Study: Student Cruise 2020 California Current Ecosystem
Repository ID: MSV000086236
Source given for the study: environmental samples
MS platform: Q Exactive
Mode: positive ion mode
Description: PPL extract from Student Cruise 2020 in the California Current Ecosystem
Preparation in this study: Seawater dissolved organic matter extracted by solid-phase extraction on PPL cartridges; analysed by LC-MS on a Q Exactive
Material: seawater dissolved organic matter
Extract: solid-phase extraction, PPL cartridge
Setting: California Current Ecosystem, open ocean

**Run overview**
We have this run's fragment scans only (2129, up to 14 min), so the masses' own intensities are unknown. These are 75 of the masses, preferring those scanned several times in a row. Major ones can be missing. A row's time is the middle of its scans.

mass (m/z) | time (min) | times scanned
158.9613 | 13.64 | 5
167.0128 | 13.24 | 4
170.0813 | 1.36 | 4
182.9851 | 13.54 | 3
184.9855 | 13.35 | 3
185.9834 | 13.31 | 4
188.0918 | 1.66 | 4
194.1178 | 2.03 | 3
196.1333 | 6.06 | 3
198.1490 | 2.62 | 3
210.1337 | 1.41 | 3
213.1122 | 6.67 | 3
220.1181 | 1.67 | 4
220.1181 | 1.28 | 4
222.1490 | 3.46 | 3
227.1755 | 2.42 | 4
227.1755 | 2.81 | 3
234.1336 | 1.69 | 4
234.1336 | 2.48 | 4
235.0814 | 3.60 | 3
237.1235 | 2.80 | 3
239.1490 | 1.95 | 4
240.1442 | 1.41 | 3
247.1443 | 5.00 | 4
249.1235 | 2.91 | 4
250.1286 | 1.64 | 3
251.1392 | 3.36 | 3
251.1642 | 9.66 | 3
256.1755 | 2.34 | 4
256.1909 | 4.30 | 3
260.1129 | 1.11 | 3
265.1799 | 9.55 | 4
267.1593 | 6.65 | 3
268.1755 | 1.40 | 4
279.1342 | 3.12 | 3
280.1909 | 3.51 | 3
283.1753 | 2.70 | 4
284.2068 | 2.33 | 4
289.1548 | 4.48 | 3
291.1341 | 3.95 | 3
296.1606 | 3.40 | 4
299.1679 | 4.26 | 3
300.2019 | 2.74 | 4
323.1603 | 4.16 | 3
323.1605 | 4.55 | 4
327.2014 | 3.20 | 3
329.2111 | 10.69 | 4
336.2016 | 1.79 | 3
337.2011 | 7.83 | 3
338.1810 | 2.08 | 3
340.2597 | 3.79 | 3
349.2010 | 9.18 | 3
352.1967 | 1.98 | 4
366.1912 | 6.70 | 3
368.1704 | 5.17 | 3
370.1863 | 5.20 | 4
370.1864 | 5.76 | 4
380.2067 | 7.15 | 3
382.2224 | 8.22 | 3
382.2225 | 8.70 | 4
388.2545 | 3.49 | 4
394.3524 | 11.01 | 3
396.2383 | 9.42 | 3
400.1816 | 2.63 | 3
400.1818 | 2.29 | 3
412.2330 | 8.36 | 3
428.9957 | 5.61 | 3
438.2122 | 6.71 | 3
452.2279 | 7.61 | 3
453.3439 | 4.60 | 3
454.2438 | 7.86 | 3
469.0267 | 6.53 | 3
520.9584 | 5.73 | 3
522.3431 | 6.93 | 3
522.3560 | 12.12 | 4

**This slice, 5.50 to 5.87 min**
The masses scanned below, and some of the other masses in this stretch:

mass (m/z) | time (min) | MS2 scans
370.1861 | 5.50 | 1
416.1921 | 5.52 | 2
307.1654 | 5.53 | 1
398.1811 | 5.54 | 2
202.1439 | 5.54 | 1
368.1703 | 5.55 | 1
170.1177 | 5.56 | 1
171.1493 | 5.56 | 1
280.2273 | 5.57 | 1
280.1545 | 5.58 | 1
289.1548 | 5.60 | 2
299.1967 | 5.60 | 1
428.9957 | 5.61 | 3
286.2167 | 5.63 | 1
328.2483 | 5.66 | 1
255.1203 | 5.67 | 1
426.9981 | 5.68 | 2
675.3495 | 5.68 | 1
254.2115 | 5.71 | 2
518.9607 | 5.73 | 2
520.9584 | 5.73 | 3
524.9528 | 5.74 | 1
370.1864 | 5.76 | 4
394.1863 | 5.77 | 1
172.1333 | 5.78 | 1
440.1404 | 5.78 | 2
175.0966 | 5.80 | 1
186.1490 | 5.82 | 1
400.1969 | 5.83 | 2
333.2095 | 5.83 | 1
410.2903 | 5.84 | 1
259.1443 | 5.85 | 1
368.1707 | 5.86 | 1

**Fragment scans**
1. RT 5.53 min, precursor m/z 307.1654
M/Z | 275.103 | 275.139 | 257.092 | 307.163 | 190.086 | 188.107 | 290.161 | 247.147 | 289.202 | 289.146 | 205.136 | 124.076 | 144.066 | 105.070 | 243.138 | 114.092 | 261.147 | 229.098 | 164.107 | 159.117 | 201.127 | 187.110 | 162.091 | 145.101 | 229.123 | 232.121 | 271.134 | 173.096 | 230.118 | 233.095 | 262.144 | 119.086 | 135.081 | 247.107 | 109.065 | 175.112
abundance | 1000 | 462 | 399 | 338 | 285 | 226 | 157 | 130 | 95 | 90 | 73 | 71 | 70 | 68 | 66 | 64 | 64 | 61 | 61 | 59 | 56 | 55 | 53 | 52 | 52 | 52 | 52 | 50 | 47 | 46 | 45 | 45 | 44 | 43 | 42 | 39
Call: Ion formula probably C16H23N2O4+. This ion alone may not settle the call.

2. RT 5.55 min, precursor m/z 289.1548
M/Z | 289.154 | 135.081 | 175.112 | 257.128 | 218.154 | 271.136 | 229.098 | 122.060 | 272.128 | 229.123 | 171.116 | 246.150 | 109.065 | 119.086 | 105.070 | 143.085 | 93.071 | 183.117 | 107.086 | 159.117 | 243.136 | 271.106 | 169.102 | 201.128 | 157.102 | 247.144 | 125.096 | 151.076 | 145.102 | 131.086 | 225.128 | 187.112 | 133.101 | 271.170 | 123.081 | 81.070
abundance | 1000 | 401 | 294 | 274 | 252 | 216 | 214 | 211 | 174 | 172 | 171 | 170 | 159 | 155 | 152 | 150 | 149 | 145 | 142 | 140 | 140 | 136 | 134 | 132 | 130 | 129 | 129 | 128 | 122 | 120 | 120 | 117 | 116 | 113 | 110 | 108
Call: Losses from the precursor: CH4O to 257.128, C2H2O to 247.144, HNCO to 246.150. Fragments with one fitting formula: 169.102 C13H13+, 159.117 C12H15+, 157.102 C12H13+, 151.076 C9H11O2+, 135.081 C9H11O+, 131.086 C10H11+, 125.096 C8H13O+, 123.081 C8H11O+, 122.060 C7H8NO+, 119.086 C9H11+, 109.065 C7H9O+, 107.086 C8H11+, 105.070 C8H9+, 93.071 C7H9+, 81.070 C6H9+. No formula scored well. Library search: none.

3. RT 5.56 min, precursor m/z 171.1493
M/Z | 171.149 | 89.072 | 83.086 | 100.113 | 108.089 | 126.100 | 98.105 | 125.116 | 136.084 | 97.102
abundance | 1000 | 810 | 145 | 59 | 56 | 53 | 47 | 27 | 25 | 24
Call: C9H19N2O+; most likely C9H18N2O as [M+H]+. No structure assigned.
Candidates for C9H18N2O [M+H]+, with the chance of each: 2-amino-N-cyclohexylpropanamide, CC(N)C(=O)NC1CCCCC1 (8%) | 2-(methylamino)-N-(1-methylcyclopentyl)acetamide, CNCC(=O)NC1(C)CCCC1 (4%) | 1-Cyclohexyl-3-ethylurea, CCNC(=O)NC1CCCCC1 (4%) | something else (84%)
Assigned peaks: 83.086 C6H11+ loss of C3H8N2O | 89.072 C3H9N2O+ loss of C6H10 | 100.113 C6H14N+ loss of C3H5NO | 171.149 C9H19N2O+ (precursor)

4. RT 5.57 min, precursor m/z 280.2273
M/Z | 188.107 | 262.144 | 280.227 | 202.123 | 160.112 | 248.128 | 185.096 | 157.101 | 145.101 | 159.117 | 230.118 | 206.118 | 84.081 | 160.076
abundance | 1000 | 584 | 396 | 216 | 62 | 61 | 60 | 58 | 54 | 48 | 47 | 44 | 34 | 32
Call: No formula scored well. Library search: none.

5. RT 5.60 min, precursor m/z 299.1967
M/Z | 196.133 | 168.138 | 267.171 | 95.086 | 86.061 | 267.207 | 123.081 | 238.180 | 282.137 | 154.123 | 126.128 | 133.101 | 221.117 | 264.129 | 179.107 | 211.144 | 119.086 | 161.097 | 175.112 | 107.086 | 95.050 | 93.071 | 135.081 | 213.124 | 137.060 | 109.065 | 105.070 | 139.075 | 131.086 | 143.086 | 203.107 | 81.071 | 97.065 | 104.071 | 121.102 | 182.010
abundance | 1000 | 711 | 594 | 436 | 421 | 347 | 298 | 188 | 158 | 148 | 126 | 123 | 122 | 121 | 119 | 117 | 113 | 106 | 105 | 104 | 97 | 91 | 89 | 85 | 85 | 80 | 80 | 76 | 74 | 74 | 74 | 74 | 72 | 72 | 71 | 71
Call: Losses from the precursor: CH4O to 267.171. Candidate ion formulas, none certain: C15H27N2O4+ 0.64. If right, neutral C15H26N2O4, [M+H]+. Assuming C15H27N2O4+: fragment formulas: 267.171 C14H23N2O3+, 238.180 C14H24NO2+, 213.124 C10H17N2O3+, 211.144 C11H19N2O2+, 203.107 C13H15O2+, 196.133 C11H18NO2+, 179.107 C11H15O2+, 175.112 C12H15O+, 168.138 C10H18NO+, 161.097 C11H13O+, 154.123 C9H16NO+, 143.086 C11H11+, 139.075 C8H11O2+, 137.060 C8H9O2+, 135.081 C9H11O+, 131.086 C10H11+, 126.128 C8H16N+, 123.081 C8H11O+, 121.102 C9H13+, 119.086 C9H11+, 109.065 C7H9O+, 107.086 C8H11+, 105.070 C8H9+, 104.071 C4H10NO2+, 97.065 C6H9O+, 95.086 C7H11+, 95.050 C6H7O+, 93.071 C7H9+, 86.061 C4H8NO+, 81.071 C6H9+. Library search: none.

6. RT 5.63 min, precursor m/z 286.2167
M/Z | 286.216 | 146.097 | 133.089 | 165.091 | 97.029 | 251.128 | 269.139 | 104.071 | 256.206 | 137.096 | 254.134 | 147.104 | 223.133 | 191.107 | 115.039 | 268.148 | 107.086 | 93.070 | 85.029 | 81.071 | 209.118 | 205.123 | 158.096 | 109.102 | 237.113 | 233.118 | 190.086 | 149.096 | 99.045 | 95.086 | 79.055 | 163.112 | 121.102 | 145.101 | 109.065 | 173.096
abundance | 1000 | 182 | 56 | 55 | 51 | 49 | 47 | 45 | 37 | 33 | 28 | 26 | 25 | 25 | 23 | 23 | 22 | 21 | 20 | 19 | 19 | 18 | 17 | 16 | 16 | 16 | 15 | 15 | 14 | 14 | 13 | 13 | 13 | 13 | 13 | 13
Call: Ion formula probably C19H28NO+.

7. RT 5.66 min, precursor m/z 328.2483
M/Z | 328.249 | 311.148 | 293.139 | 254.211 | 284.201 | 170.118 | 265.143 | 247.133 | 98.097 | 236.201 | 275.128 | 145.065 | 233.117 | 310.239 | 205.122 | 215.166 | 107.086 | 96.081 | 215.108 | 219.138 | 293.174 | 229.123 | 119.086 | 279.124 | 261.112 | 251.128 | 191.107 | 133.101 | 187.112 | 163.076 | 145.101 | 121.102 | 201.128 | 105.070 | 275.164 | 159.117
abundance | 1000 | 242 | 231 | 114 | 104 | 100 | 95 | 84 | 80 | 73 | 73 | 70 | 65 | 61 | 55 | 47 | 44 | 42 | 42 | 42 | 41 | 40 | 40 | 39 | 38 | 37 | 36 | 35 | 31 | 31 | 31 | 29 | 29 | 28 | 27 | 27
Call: Ion formula probably C18H34NO4+.

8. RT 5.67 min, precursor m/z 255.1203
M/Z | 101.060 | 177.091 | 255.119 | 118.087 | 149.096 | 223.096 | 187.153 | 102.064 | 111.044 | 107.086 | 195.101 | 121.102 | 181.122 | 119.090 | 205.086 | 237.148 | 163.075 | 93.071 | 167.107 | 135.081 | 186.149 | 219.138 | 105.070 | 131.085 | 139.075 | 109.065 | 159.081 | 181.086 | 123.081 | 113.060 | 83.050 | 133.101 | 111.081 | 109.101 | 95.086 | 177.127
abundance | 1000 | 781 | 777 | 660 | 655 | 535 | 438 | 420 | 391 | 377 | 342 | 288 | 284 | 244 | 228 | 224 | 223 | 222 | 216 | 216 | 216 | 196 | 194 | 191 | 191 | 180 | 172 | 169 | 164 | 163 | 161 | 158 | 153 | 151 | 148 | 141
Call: Fragments with one fitting formula: 118.087 C5H12NO2+, 113.060 C6H9O2+, 111.081 C7H11O+, 109.101 C8H13+, 105.070 C8H9+, 101.060 C5H9O2+, 95.086 C7H11+, 93.071 C7H9+, 83.050 C5H7O+. No formula scored well. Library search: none.

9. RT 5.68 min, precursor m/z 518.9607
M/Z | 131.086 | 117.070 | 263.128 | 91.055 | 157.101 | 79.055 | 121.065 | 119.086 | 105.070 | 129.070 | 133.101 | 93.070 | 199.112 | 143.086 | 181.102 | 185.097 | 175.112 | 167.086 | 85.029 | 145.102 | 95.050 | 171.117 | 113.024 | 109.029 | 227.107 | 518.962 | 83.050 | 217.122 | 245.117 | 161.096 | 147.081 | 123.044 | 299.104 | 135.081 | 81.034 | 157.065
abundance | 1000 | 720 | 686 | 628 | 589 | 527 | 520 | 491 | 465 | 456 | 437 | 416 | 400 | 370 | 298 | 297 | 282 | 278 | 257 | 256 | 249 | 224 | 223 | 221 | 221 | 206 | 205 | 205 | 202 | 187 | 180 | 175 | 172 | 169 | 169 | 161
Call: Fragments with one fitting formula: 171.117 C13H15+, 157.101 C12H13+, 143.086 C11H11+, 135.081 C9H11O+, 131.086 C10H11+, 129.070 C10H9+, 123.044 C7H7O2+, 121.065 C8H9O+, 119.086 C9H11+, 117.070 C9H9+, 113.024 C5H5O3+, 109.029 C6H5O2+, 105.070 C8H9+, 95.050 C6H7O+, 93.070 C7H9+, 91.055 C7H7+, 85.029 C4H5O2+, 83.050 C5H7O+, 81.034 C5H5O+, 79.055 C6H7+. Possible markers: 91.055 (benzyl or tropylium). No formula scored well. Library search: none.

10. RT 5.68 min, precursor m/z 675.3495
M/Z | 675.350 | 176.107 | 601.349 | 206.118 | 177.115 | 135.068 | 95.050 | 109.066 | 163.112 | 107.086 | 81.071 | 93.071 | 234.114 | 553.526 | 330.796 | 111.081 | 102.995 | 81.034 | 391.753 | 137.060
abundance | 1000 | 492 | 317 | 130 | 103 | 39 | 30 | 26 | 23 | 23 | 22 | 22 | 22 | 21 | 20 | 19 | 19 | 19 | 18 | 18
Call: Fragments with one fitting formula: 109.066 C7H9O+, 95.050 C6H7O+. Candidate ion formulas, none certain: C35H51N2O11+ 0.27. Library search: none.

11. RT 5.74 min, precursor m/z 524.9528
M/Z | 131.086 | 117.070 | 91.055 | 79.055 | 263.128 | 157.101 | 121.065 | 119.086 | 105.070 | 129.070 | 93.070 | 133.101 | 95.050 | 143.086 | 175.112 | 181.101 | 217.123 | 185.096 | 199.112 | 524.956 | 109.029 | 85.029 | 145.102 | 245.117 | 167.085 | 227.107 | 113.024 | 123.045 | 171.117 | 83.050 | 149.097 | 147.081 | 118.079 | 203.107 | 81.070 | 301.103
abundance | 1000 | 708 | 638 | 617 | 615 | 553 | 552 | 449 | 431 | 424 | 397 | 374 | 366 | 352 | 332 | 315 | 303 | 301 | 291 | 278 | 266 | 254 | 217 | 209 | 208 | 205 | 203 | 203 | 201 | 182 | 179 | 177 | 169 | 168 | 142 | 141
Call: Fragments with one fitting formula: 171.117 C13H15+, 157.101 C12H13+, 149.097 C10H13O+, 143.086 C11H11+, 131.086 C10H11+, 129.070 C10H9+, 123.045 C7H7O2+, 121.065 C8H9O+, 119.086 C9H11+, 117.070 C9H9+, 113.024 C5H5O3+, 109.029 C6H5O2+, 105.070 C8H9+, 95.050 C6H7O+, 93.070 C7H9+, 91.055 C7H7+, 85.029 C4H5O2+, 83.050 C5H7O+, 81.070 C6H9+, 79.055 C6H7+. Possible markers: 91.055 (benzyl or tropylium). No formula scored well. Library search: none.

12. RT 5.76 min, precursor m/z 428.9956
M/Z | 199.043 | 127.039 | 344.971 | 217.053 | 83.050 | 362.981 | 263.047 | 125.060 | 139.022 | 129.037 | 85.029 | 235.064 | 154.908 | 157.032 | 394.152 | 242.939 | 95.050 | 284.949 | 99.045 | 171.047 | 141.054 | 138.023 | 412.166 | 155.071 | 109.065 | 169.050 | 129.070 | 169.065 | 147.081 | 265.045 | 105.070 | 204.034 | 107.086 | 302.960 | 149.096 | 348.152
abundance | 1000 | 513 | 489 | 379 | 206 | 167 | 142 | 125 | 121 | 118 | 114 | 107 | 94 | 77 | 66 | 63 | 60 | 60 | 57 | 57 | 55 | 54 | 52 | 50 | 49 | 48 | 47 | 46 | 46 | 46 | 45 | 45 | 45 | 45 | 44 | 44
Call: Fragments with one fitting formula: 127.039 C6H7O3+, 125.060 C7H9O2+, 99.045 C5H7O2+, 95.050 C6H7O+, 85.029 C4H5O2+, 83.050 C5H7O+. No formula scored well. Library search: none.

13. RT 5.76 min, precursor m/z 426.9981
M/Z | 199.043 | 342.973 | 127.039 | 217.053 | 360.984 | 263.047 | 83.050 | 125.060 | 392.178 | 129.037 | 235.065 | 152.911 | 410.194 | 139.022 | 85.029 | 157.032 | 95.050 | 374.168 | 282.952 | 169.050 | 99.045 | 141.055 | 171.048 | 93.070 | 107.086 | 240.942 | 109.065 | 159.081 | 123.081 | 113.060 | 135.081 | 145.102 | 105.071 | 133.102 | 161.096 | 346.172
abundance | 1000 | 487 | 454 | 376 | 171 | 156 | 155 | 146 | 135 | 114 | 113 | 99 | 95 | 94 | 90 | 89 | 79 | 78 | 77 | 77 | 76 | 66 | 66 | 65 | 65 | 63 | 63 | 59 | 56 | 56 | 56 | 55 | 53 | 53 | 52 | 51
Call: Fragments with one fitting formula: 141.055 C7H9O3+, 135.081 C9H11O+, 127.039 C6H7O3+, 125.060 C7H9O2+, 123.081 C8H11O+, 113.060 C6H9O2+, 109.065 C7H9O+, 107.086 C8H11+, 105.071 C8H9+, 99.045 C5H7O2+, 95.050 C6H7O+, 93.070 C7H9+, 85.029 C4H5O2+, 83.050 C5H7O+. No formula scored well. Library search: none.

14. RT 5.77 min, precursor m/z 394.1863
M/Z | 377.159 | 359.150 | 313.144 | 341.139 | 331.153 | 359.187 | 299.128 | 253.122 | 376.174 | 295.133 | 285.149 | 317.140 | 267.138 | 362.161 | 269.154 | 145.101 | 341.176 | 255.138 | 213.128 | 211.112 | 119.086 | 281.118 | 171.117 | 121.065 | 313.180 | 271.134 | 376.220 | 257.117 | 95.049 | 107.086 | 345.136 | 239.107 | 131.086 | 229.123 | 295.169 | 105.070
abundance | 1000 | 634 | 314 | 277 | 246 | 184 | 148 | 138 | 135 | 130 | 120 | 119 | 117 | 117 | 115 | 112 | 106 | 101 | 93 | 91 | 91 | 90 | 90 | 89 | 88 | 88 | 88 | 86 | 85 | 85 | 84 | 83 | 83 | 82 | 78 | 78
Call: C20H28NO7+; most likely C20H24O7 as [M+NH4]+. No structure assigned.
Assigned peaks: 95.049 C6H7O+ | 105.070 C8H9+ | 107.086 C8H11+ | 119.086 C9H11+ | 121.065 C8H9O+ | 131.086 C10H11+ | 171.117 C13H15+ | 211.112 C15H15O+ loss of C5H13NO6 | 213.128 C15H17O+ loss of C5H11NO6 | 229.123 C15H17O2+ loss of C5H11NO5 | 253.122 C17H17O2+ | 255.138 C17H19O2+ loss of C3H9NO5 | 267.138 C18H19O2+ | 269.154 C18H21O2+ loss of C2H7NO5 | 271.134 C17H19O3+ loss of C3H9NO4 | 281.118 C18H17O3+ | 285.149 C18H21O3+ loss of C2H7NO4 | 295.133 C19H19O3+ | 299.128 C18H19O4+ | 313.144 C19H21O4+ | 317.140 C18H21O5+ loss of C2H7NO2 | 341.139 C20H21O5+ loss of 2 H2O + NH3 | 359.150 C20H23O6+ loss of H2O + NH3 | 362.161 C19H24NO6+ loss of CH4O

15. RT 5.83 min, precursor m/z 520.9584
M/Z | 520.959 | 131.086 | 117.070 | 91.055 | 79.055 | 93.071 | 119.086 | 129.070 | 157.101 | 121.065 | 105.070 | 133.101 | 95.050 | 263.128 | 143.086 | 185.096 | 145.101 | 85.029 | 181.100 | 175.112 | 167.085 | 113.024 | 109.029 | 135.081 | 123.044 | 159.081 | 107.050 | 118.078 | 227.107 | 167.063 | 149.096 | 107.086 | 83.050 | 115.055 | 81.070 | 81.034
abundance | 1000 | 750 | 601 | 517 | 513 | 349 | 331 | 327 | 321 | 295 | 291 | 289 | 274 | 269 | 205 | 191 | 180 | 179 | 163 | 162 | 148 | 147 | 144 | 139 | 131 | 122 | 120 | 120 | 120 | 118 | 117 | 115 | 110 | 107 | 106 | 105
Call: Fragments with one fitting formula: 149.096 C10H13O+, 143.086 C11H11+, 135.081 C9H11O+, 131.086 C10H11+, 129.070 C10H9+, 123.044 C7H7O2+, 121.065 C8H9O+, 119.086 C9H11+, 117.070 C9H9+, 115.055 C9H7+, 113.024 C5H5O3+, 109.029 C6H5O2+, 107.086 C8H11+, 107.050 C7H7O+, 105.070 C8H9+, 95.050 C6H7O+, 93.071 C7H9+, 91.055 C7H7+, 85.029 C4H5O2+, 83.050 C5H7O+, 81.070 C6H9+, 81.034 C5H5O+, 79.055 C6H7+. Possible markers: 91.055 (benzyl or tropylium). No formula scored well. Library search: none.

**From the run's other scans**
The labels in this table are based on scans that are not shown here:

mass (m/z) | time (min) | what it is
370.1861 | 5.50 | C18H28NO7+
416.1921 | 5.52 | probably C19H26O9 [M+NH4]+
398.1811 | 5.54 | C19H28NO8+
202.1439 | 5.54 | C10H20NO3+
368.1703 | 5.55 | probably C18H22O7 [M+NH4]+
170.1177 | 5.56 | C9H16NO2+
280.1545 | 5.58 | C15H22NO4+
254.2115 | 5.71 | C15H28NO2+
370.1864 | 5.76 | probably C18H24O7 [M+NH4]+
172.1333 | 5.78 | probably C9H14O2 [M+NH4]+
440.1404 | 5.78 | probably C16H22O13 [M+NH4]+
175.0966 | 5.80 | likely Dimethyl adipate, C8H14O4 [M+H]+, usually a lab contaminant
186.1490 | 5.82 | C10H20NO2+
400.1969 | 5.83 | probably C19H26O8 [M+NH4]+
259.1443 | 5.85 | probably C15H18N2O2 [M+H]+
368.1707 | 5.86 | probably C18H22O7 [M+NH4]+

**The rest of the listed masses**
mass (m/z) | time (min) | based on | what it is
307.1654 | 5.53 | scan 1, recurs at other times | tentatively C16H23N2O4+ (perhaps background, or a peak's tail)
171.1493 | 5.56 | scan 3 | probably C9H18N2O [M+H]+
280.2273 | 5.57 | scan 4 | unlabelled
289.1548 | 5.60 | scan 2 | unlabelled
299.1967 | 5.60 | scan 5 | unlabelled
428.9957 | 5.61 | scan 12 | unlabelled
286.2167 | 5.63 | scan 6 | tentatively C19H28NO+
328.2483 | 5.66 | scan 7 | tentatively C18H34NO4+
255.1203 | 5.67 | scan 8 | unlabelled
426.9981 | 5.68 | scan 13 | unlabelled
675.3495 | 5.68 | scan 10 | unlabelled
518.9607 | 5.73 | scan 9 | unlabelled
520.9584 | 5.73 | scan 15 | unlabelled
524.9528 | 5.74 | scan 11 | unlabelled
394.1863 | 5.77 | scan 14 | probably C20H24O7 [M+NH4]+
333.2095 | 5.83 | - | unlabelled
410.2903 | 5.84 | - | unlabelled